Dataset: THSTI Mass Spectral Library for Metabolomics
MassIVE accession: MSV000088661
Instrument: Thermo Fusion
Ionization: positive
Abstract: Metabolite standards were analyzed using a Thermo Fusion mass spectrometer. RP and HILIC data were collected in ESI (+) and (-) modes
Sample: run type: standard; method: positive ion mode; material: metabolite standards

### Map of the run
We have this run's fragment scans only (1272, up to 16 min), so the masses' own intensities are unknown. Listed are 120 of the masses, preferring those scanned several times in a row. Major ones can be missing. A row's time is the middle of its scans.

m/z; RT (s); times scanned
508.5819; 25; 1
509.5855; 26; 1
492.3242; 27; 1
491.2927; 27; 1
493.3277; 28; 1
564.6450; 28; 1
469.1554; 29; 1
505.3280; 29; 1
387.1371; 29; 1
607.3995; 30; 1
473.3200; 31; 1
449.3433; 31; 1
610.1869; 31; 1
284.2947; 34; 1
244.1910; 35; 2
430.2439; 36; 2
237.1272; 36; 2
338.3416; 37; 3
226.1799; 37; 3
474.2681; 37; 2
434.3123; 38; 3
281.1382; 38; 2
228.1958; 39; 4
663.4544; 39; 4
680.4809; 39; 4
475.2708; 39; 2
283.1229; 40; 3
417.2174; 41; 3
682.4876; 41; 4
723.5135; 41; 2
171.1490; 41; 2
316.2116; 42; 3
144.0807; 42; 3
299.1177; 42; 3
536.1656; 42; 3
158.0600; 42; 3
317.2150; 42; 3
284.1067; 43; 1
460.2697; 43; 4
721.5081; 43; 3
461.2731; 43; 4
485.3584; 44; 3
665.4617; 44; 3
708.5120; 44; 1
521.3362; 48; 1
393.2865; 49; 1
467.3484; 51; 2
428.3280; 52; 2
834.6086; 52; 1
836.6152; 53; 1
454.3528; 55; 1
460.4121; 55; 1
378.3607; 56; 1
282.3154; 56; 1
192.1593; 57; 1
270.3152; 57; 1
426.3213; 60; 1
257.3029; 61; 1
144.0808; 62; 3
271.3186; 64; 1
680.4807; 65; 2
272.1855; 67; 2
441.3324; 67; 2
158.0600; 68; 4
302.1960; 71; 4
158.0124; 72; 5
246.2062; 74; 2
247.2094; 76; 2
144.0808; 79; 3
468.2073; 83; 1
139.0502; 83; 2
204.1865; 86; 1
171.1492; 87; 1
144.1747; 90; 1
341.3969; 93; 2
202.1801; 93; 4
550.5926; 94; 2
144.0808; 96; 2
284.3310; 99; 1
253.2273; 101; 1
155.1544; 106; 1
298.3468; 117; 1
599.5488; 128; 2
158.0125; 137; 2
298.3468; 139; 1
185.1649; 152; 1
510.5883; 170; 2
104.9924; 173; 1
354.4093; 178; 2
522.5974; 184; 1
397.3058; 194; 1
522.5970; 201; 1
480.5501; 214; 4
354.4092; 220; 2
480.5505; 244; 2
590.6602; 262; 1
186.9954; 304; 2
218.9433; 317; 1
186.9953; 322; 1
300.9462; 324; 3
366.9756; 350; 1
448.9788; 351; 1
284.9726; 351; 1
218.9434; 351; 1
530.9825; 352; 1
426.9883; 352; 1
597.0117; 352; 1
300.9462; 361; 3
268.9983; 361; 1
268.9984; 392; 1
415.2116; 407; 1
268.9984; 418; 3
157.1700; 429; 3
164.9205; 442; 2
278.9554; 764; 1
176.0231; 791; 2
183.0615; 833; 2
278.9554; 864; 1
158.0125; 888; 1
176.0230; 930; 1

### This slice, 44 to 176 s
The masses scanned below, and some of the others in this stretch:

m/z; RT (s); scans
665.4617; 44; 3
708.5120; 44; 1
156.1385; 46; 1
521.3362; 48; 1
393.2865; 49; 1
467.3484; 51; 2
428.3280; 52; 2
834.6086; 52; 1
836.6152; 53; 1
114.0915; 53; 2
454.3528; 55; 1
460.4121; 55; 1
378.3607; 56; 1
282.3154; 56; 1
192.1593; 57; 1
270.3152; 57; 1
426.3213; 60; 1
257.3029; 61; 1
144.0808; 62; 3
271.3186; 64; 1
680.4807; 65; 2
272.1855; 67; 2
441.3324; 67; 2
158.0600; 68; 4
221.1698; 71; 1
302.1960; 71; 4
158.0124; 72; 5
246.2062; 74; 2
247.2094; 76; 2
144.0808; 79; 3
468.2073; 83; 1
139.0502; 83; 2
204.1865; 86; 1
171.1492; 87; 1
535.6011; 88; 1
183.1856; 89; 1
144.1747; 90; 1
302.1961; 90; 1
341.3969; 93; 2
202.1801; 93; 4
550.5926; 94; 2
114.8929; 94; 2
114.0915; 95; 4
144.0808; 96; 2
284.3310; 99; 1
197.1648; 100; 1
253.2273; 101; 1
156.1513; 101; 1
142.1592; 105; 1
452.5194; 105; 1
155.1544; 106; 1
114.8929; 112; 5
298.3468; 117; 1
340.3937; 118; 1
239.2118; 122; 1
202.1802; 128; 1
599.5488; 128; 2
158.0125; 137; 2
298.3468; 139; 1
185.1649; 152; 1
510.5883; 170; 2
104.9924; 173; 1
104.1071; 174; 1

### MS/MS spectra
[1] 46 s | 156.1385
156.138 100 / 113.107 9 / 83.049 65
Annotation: Ion formula C9H18NO+; adduct and structure open. A better scan would help confirm this.
Assigned peaks:
83.049: C5H7O+ (C4H11N lost)
156.138: C9H18NO+ (precursor)

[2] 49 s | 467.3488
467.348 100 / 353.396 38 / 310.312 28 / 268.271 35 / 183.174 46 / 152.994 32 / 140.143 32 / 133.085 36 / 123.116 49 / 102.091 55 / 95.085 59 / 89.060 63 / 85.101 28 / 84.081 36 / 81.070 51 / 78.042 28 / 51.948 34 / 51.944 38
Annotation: Ion formula probably C26H47N2O5+. Another ion of the same compound would help confirm this.
Assigned peaks:
81.070: C6H9+
84.081: C5H10N+
85.101: C6H13+
95.085: C7H11+
102.091: C5H12NO+
123.116: C9H15+
140.143: C9H18N+
183.174: C12H23O+
467.348: C26H47N2O5+ (precursor)

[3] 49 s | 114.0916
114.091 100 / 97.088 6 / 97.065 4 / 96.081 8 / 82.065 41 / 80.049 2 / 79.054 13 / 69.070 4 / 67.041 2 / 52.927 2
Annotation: Ion formula C6H12NO+; adduct and structure open.
Assigned peaks:
69.070: C5H9+ (CH3NO lost)
79.054: C6H7+ (H2O + NH3 lost)
80.049: C5H6N+
82.065: C5H8N+ (CH4O lost)
96.081: C6H10N+ (H2O lost)
97.065: C6H9O+ (NH3 lost)
114.091: C6H12NO+ (precursor)

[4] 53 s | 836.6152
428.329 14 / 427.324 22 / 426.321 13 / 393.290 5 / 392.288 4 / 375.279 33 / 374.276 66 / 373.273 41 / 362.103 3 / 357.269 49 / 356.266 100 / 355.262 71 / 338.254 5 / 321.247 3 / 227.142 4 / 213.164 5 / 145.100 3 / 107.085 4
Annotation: Ion formula probably C48H84NO10+. What was isolated is the M+2 isotope of that ion.

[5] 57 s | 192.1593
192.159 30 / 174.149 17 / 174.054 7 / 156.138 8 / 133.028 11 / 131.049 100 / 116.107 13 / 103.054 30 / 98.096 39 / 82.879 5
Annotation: Ion formula probably C9H22NO3+.

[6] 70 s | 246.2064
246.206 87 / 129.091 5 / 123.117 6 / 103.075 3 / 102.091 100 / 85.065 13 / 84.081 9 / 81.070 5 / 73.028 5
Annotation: Ion formula C13H28NO3+; adduct and structure open.
Assigned peaks:
73.028: C3H5O2+ (C10H23NO lost)
81.070: C6H9+
84.081: C5H10N+ (C8H18O3 lost)
85.065: C5H9O+ (C8H19NO2 lost)
102.091: C5H12NO+ (C8H16O2 lost)
123.117: C9H15+
129.091: C7H13O2+ (C6H15NO lost)
246.206: C13H28NO3+ (precursor)

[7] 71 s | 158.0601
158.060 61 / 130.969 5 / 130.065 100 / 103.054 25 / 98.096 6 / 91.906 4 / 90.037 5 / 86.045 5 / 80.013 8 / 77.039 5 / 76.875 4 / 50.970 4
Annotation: Ion formula C10H8NO+; adduct and structure open.
Assigned peaks:
77.039: C6H5+ (C4H3NO lost)
80.013: C4H2NO+ (C6H6 lost)
103.054: C8H7+ (C2HNO lost)
130.065: C9H8N+ (CO lost)
158.060: C10H8NO+ (precursor)

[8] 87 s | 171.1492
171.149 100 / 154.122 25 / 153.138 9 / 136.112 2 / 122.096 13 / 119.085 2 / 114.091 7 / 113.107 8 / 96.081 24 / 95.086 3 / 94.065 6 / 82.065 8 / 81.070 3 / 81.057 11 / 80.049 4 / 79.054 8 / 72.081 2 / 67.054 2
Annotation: Likely formula C9H18N2O ([M+H]+, ion C9H19N2O+).
Assigned peaks:
67.054: C5H7+ (C4H12N2O lost)
72.081: C4H10N+ (C5H9NO lost)
79.054: C6H7+
80.049: C5H6N+
81.070: C6H9+ (C3H10N2O lost)
82.065: C5H8N+ (C4H11NO lost)
94.065: C6H8N+
95.086: C7H11+ (C2H8N2O lost)
96.081: C6H10N+ (C3H9NO lost)
113.107: C6H13N2+ (C3H6O lost)
114.091: C6H12NO+ (C3H7N lost)
122.096: C8H12N+
136.112: C9H14N+ (H2O + NH3 lost)
153.138: C9H17N2+ (H2O lost)
154.122: C9H16NO+ (NH3 lost)
171.149: C9H19N2O+ (precursor)

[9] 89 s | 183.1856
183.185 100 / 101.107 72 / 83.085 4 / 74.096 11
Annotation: Likely formula C11H22N2 ([M+H]+, ion C11H23N2+).
Assigned peaks:
74.096: C4H12N+ (C7H11N lost)
83.085: C6H11+ (C5H12N2 lost)
101.107: C5H13N2+ (C6H10 lost)
183.185: C11H23N2+ (precursor)

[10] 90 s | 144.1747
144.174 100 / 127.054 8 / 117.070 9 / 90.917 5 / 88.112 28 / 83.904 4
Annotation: Likely formula C9H21N ([M+H]+, ion C9H22N+). Likely class: Organonitrogen compounds.
Assigned peaks:
88.112: C5H14N+ (C4H8 lost)
144.174: C9H22N+ (precursor)

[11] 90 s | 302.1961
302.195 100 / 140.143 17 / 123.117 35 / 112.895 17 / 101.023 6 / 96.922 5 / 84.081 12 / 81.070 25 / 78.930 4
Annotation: [M+H]+ of C15H27NO5; best candidate, uncertain: CC1(C)CC(OC(=O)CCC(=O)OCCO)CC(C)(C)N1.
Structure candidates for C15H27NO5 [M+H]+, most likely first:
CC1(C)CC(OC(=O)CCC(=O)OCCO)CC(C)(C)N1 53%
something else 47%
Assigned peaks:
81.070: C6H9+
84.081: C5H10N+
101.023: C4H5O3+
123.117: C9H15+ (C6H13NO5 lost)
140.143: C9H18N+ (C6H10O5 lost)
302.195: C15H28NO5+ (precursor)

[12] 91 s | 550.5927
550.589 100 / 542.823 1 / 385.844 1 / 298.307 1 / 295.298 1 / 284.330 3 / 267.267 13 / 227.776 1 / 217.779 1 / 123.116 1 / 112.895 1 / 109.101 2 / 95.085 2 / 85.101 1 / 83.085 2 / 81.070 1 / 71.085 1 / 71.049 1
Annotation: Ion formula C37H76NO+; adduct and structure open.
Assigned peaks:
71.049: C4H7O+
71.085: C5H11+
81.070: C6H9+
83.085: C6H11+
85.101: C6H13+
95.085: C7H11+
109.101: C8H13+
123.116: C9H15+
267.267: C18H35O+
284.330: C19H42N+
550.589: C37H76NO+ (precursor)

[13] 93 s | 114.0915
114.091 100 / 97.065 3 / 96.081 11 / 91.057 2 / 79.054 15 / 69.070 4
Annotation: Ion formula C6H12NO+; adduct and structure open.
Assigned peaks:
69.070: C5H9+ (CH3NO lost)
79.054: C6H7+ (H2O + NH3 lost)
96.081: C6H10N+ (H2O lost)
97.065: C6H9O+ (NH3 lost)
114.091: C6H12NO+ (precursor)

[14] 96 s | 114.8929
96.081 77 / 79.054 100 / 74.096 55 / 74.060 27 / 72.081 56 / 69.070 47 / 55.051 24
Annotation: No formula scored well. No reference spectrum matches.

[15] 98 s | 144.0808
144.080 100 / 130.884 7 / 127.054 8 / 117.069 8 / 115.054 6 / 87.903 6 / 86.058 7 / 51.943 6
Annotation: Ion formula C10H10N+; adduct and structure open.

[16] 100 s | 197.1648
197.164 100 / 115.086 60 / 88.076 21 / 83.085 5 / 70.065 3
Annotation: Likely formula C11H20N2O ([M+H]+, ion C11H21N2O+).
Assigned peaks:
70.065: C4H8N+ (C7H13NO lost)
83.085: C6H11+ (C5H10N2O lost)
88.076: C4H10NO+ (C7H11N lost)
115.086: C5H11N2O+ (C6H10 lost)
197.164: C11H21N2O+ (precursor)

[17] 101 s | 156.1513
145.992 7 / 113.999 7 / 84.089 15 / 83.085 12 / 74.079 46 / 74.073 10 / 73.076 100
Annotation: Small ions: 83.085 C6H11+, 73.076 C3H9N2+. No formula scored well. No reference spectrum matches.

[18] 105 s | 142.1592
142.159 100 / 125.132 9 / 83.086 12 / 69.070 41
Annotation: Ion formula C9H20N+; adduct and structure open. Likely class: Organonitrogen compounds.
Assigned peaks:
69.070: C5H9+ (C4H11N lost)
83.086: C6H11+ (C3H9N lost)
125.132: C9H17+ (NH3 lost)
142.159: C9H20N+ (precursor)

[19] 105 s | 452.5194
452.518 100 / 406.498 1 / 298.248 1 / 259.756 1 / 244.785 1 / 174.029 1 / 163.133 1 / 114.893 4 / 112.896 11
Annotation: Likely inorganic or metal-containing ion.

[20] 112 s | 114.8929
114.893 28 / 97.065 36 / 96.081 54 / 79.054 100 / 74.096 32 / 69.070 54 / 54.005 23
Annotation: No formula scored well. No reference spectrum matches.

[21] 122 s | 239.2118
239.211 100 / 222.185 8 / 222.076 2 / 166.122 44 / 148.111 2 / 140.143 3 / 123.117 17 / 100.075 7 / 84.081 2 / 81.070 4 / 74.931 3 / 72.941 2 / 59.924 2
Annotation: Likely formula C14H26N2O ([M+H]+, ion C14H27N2O+).
Structure candidates for C14H26N2O [M+H]+, most likely first:
1-(2,2,6,6-tetramethylpiperidin-4-yl)piperidin-2-one, CC1(C)CC(N2CCCCC2=O)CC(C)(C)N1 41%
3-methyl-N-(2,2,6,6-tetramethylpiperidin-4-yl)but-2-enamide, CC(C)=CC(=O)NC1CC(C)(C)NC(C)(C)C1 3%
something else 56%
Assigned peaks:
81.070: C6H9+ (C8H18N2O lost)
84.081: C5H10N+ (C9H17NO lost)
100.075: C5H10NO+ (C9H17N lost)
123.117: C9H15+ (C5H12N2O lost)
140.143: C9H18N+ (C5H9NO lost)
166.122: C10H16NO+ (C4H11N lost)
222.185: C14H24NO+ (NH3 lost)
239.211: C14H27N2O+ (precursor)

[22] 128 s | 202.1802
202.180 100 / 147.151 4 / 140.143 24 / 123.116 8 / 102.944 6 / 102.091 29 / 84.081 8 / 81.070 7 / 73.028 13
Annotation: Likely formula C11H23NO2 ([M+H]+, ion C11H24NO2+).
Structure candidates for C11H23NO2 [M+H]+, most likely first:
4-Hydroxy-1-(2-hydroxyethyl)-2,2,6,6-tetramethylpiperidine, CC1(C)CC(O)CC(C)(C)N1CCO 25%
1-(1-hydroxyethyl)-2,2,6,6-tetramethylpiperidin-4-ol, CC(O)N1C(C)(C)CC(O)CC1(C)C 13%
something else 62%
Assigned peaks:
73.028: C3H5O2+ (C8H19N lost)
81.070: C6H9+
84.081: C5H10N+ (C6H14O2 lost)
102.091: C5H12NO+ (C6H12O lost)
123.116: C9H15+
140.143: C9H18N+ (C2H6O2 lost)
202.180: C11H24NO2+ (precursor)

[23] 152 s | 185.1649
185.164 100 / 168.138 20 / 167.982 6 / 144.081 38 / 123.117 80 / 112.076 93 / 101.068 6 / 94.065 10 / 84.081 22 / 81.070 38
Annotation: Ion formula C10H21N2O+; adduct and structure open.
Assigned peaks:
81.070: C6H9+ (C4H12N2O lost)
84.081: C5H10N+ (C5H11NO lost)
94.065: C6H8N+
112.076: C6H10NO+ (C4H11N lost)
123.117: C9H15+ (CH6N2O lost)
168.138: C10H18NO+ (NH3 lost)
185.164: C10H21N2O+ (precursor)

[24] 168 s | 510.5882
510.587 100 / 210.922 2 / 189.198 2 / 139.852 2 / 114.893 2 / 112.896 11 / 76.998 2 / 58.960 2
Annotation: Likely inorganic or metal-containing ion.

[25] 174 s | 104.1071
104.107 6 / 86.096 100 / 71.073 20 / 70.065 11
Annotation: Ion formula C5H14NO+; adduct and structure open.
Assigned peaks:
70.065: C4H8N+
86.096: C5H12N+ (H2O lost)
104.107: C5H14NO+ (precursor)

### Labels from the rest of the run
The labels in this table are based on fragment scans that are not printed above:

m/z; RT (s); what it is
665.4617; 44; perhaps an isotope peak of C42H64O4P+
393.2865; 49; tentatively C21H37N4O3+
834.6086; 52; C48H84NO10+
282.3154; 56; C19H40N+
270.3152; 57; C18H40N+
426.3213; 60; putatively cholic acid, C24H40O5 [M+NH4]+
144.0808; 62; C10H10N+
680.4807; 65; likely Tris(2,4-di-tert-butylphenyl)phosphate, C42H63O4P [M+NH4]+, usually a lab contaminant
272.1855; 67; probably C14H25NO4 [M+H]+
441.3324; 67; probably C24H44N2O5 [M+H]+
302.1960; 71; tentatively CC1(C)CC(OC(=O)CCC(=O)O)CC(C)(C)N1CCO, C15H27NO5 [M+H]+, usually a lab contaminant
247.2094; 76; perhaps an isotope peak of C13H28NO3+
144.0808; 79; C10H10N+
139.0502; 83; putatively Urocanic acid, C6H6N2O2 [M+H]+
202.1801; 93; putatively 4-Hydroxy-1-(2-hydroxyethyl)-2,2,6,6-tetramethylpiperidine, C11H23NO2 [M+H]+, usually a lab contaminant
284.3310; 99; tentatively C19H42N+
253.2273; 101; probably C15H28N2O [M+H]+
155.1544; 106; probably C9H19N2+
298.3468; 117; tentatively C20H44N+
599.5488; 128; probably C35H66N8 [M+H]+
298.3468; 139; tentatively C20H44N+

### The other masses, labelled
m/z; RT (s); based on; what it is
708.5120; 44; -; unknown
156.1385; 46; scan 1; probably C9H18NO+
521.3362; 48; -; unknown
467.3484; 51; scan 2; tentatively C26H47N2O5+
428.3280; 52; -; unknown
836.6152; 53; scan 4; perhaps an isotope peak of C48H84NO10+
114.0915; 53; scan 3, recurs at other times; C6H12NO+ (perhaps background, or a peak's tail)
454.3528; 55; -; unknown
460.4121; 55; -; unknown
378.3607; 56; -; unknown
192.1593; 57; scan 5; tentatively C9H22NO3+
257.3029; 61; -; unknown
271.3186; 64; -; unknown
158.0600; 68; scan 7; C10H8NO+
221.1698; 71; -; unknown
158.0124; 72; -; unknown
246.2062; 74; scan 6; C13H28NO3+
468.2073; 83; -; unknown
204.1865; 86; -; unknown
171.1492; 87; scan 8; probably C9H18N2O [M+H]+
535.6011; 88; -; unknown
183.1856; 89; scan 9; probably C11H22N2 [M+H]+
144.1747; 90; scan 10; probably C9H21N [M+H]+
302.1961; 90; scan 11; tentatively CC1(C)CC(OC(=O)CCC(=O)OCCO)CC(C)(C)N1, C15H27NO5 [M+H]+, usually a lab contaminant
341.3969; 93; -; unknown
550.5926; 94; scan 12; C37H76NO+
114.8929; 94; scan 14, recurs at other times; unknown (perhaps background, or a peak's tail)
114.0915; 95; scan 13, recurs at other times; C6H12NO+ (perhaps background, or a peak's tail)
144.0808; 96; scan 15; probably C10H10N+
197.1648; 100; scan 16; probably C11H20N2O [M+H]+
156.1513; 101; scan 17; unknown
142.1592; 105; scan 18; C9H20N+
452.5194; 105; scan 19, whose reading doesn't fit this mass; unknown
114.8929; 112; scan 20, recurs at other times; unknown (perhaps background, or a peak's tail)
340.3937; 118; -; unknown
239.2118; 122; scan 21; probably C14H26N2O [M+H]+
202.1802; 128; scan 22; probably C11H23NO2 [M+H]+
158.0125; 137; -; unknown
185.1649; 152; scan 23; C10H21N2O+
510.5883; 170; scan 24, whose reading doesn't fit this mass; unknown
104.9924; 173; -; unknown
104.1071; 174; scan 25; C5H14NO+